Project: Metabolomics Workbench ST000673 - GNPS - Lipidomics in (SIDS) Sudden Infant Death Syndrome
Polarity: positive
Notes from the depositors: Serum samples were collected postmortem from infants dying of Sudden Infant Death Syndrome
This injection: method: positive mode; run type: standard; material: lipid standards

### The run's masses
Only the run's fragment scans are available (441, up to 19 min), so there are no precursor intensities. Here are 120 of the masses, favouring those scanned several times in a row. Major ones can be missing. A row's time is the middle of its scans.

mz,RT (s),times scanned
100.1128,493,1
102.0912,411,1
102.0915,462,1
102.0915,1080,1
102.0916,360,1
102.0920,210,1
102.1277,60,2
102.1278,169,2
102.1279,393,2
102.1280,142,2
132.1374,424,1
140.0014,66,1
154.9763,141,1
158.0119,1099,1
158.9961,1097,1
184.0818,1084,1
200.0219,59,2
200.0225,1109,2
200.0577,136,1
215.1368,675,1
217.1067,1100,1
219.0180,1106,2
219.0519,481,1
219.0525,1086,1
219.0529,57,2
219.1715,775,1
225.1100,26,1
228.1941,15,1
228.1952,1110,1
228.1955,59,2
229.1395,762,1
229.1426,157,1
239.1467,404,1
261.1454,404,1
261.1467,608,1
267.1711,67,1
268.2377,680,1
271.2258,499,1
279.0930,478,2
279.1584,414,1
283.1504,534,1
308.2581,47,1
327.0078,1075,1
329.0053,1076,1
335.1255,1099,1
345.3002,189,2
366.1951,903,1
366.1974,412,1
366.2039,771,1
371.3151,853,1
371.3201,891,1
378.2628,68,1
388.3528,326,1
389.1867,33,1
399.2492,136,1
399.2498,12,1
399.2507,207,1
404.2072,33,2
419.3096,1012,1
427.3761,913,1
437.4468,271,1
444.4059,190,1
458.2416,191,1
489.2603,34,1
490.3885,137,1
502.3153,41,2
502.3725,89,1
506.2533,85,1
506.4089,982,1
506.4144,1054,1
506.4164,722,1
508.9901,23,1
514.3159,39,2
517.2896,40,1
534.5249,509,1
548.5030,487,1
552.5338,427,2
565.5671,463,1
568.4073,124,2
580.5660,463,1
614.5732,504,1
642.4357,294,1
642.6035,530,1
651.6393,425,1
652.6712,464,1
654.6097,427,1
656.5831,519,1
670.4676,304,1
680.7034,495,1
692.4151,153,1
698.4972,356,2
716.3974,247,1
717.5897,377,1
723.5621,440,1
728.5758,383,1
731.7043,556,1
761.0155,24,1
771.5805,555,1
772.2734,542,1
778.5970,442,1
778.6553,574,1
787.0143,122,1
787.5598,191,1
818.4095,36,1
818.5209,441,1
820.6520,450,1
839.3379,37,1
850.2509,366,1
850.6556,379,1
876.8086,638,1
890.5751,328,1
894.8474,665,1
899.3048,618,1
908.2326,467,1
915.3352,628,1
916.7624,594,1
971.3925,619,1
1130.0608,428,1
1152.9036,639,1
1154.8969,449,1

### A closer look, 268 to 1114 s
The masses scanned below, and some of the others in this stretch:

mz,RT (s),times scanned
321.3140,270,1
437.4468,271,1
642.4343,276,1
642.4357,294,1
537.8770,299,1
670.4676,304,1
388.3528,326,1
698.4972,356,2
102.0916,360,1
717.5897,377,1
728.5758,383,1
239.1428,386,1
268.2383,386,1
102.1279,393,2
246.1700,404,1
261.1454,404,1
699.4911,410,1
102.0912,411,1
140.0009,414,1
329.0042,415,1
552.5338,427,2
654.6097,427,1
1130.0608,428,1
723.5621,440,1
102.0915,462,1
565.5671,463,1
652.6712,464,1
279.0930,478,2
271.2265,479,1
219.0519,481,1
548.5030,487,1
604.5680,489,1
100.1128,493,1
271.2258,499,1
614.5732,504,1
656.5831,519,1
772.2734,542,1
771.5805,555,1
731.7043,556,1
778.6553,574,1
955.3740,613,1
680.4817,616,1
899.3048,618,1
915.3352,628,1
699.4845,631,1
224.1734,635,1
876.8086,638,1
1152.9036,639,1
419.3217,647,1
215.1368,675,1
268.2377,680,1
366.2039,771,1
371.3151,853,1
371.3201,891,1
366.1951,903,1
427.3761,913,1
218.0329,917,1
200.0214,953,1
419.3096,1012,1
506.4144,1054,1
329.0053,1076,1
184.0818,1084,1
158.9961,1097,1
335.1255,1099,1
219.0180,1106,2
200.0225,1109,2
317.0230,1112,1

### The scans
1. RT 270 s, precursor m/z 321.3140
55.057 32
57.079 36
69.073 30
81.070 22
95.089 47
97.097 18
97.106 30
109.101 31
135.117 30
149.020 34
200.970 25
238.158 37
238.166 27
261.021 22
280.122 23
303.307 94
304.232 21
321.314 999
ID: Ion formula probably C22H41O+. This scan alone may not settle the call.

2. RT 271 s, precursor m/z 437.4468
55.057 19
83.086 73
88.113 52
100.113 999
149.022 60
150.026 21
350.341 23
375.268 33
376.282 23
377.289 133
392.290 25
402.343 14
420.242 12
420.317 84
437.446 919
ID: C28H57N2O+; most likely C28H56N2O as [M+H]+. No structure assigned. Estimated probability 0.95.
Peak formulas, by exact mass:
- 437.446 C28H57N2O+ precursor
- 100.113 C6H14N+
- 88.113 C5H14N+

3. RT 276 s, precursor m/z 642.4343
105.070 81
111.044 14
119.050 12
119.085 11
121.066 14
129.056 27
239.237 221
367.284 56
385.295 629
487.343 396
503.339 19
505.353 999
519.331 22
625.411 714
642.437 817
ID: Low-mass fragments fit 105.070 C8H9+. Candidate ion formulas, none certain: C38H60NO7+ 0.47.

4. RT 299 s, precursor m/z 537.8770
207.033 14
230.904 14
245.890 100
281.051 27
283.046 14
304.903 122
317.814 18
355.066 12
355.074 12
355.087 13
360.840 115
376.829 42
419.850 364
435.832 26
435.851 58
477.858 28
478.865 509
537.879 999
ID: Likely inorganic or metal-containing ion. Estimated probability 0.80.

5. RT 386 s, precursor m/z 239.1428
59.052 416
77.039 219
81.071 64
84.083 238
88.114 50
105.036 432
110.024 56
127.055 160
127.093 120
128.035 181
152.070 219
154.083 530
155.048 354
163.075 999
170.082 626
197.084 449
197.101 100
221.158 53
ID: Low-mass fragments fit 77.039 C6H5+.

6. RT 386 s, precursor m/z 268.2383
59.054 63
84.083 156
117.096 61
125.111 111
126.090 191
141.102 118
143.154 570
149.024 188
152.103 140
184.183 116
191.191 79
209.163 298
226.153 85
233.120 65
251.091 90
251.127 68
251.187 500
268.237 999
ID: Low-mass fragments fit 143.154 C8H19N2+, 141.102 C7H13N2O+.

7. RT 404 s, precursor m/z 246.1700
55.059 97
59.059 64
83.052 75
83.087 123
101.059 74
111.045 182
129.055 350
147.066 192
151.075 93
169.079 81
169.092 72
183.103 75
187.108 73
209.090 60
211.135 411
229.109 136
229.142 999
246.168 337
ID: Ion formula probably C12H24NO4+. The call may need more than this one scan. Estimated probability 0.60.
Peak formulas, by exact mass:
- 246.168 C12H24NO4+ precursor
- 229.142 C12H21O4+ loss of NH3
- 151.075 C9H11O2+
- 147.066 C6H11O4+ loss of C6H13N
- 129.055 C6H9O3+
- 111.045 C6H7O2+
- 101.059 C5H9O2+

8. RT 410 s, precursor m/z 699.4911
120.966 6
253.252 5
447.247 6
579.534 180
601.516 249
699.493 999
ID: C37H73NaO8P+; most likely C37H73O8P as [M+Na]+. No structure assigned. Estimated probability 0.81. Likely class: Glycerophospholipids. This scan alone may not settle the call.
Peak formulas, by exact mass:
- 699.493 C37H73NaO8P+ precursor
- 601.516 C37H70NaO4+ loss of H3PO4
- 579.534 C35H72NaO4+

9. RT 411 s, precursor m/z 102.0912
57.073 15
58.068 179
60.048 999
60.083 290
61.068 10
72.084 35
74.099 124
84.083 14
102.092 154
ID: Ion formula probably C5H12NO+.

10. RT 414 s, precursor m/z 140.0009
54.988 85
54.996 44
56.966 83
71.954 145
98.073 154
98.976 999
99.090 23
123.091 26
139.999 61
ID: Likely inorganic or metal-containing ion. Estimated probability 0.80.

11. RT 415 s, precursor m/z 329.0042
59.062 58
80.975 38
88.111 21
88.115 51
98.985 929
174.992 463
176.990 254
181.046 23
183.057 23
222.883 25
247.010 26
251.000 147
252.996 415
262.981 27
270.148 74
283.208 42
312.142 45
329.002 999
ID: Ion formula probably C9H19Cl3O4P+. What was isolated is the M+2 isotope of that ion.

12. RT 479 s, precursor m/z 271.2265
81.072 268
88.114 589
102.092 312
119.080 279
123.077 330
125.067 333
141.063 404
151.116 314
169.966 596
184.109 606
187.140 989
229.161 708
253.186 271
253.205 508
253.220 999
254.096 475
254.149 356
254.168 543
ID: No confident match or formula.

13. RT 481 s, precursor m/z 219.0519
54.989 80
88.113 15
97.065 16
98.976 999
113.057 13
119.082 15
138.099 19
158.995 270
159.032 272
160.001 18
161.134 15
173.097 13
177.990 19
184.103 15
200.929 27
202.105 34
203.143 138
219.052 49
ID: Likely metal adduct ion. Estimated probability 0.60.

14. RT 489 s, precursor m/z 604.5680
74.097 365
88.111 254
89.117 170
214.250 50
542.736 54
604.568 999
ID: Low-mass fragments fit 88.111 C5H14N+, 74.097 C4H12N+.

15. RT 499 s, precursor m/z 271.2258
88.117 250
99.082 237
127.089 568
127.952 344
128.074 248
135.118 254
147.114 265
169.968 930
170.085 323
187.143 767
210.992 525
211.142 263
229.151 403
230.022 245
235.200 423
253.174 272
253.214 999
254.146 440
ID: Mass differences fit H2O to 253.214.

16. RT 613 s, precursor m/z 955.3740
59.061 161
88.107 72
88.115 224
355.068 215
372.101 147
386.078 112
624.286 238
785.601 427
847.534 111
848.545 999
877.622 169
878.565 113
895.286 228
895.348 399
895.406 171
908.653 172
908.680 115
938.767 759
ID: Mass differences fit C2H4O2 to 895.348. Low-mass fragments fit 59.061 C2H7N2+.

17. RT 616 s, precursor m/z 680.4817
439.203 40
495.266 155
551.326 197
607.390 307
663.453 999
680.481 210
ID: Likely Tris(2,4-di-tert-butylphenyl)phosphate, CC(C)(C)c1ccc(OP(=O)(Oc2ccc(C(C)(C)C)cc2C(C)(C)C)Oc2ccc(C(C)(C)C)cc2C(C)(C)C)c(C(C)(C)C)c1 or a close isomer (C42H63O4P, [M+NH4]+). Estimated probability 0.75.
Chance of each structure for C42H63O4P [M+NH4]+:
- 0.36 Tris(2,4-di-tert-butylphenyl)phosphate, CC(C)(C)c1ccc(OP(=O)(Oc2ccc(C(C)(C)C)cc2C(C)(C)C)Oc2ccc(C(C)(C)C)cc2C(C)(C)C)c(C(C)(C)C)c1
- 0.64 none of these
Peak formulas, by exact mass:
- 680.481 C42H67NO4P+ precursor
- 663.453 C42H64O4P+ loss of NH3
- 607.390 C38H56O4P+ loss of C4H11N
- 551.326 C34H48O4P+
- 495.266 C30H40O4P+

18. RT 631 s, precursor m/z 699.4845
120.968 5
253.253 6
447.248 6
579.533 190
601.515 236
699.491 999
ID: Candidate ion formulas, none certain: C39H73O6P2+ 0.13.

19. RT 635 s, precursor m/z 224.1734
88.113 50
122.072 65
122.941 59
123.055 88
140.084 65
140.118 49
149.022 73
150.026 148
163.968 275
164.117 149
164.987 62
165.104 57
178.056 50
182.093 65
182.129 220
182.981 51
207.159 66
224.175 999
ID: Low-mass fragments fit 164.117 C9H14N3+.

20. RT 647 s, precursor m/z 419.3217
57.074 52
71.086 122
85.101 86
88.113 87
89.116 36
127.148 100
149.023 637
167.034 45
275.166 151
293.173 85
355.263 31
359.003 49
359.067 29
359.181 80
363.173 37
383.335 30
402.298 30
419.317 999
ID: Low-mass fragments fit 127.148 C9H19+, 88.113 C5H14N+, 85.101 C6H13+.

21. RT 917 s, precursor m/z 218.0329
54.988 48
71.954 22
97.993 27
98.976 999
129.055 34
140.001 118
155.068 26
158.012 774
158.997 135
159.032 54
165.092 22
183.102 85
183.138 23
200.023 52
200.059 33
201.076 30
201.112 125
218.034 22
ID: Reads as calcium adduct ion (CaC6H12NO5+). Estimated probability 0.62.

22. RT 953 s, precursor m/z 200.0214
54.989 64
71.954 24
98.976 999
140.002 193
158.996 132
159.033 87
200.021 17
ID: Reads as calcium adduct ion (CaC6H10NO4+). Estimated probability 0.80.

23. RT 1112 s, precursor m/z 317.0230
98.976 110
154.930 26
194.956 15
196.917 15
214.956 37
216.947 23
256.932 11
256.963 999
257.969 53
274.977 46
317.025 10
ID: Likely inorganic or metal-containing ion. Estimated probability 0.80.

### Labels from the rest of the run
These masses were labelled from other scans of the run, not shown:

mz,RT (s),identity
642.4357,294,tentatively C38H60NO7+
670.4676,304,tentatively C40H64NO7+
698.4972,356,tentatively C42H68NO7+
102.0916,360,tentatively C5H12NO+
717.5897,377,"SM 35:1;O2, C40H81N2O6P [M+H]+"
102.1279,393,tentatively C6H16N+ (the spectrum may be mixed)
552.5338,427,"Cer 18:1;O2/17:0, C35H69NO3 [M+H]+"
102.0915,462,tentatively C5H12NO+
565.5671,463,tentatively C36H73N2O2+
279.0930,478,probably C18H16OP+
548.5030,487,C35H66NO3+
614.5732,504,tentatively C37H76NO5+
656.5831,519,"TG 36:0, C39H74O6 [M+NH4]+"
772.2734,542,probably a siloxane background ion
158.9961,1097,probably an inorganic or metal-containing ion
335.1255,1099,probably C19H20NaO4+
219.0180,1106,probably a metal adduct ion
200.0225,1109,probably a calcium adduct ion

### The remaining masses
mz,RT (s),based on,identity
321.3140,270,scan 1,tentatively C22H41O+
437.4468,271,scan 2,probably C28H56N2O [M+H]+
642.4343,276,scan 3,unknown
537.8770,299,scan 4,probably an inorganic or metal-containing ion
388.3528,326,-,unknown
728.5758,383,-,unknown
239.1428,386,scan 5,unknown
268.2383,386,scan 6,unknown
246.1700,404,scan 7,tentatively C12H24NO4+
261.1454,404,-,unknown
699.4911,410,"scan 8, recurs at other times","probably C37H73O8P [M+Na]+ (perhaps background, or a peak's tail)"
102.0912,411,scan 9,tentatively C5H12NO+
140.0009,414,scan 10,probably an inorganic or metal-containing ion
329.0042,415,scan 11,perhaps an isotope peak of C9H19Cl3O4P+
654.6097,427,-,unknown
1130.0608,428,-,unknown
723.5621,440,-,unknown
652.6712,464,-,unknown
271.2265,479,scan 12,unknown
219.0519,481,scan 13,probably a metal adduct ion
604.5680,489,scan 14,unknown
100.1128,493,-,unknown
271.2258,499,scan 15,unknown
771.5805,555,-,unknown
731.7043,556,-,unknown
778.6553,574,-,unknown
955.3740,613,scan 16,unknown
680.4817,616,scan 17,"likely Tris(2,4-di-tert-butylphenyl)phosphate or an isomer, C42H63O4P [M+NH4]+, usually a lab contaminant"
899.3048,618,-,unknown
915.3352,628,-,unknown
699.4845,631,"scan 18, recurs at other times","unknown (perhaps background, or a peak's tail)"
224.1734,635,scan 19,unknown
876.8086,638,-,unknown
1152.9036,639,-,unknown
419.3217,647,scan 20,unknown
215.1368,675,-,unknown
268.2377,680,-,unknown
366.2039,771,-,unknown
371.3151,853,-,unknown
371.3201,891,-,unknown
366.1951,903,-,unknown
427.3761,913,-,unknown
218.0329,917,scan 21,probably a calcium adduct ion
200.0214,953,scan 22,probably a calcium adduct ion
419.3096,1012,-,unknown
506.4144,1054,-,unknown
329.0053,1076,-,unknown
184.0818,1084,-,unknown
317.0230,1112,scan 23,probably an inorganic or metal-containing ion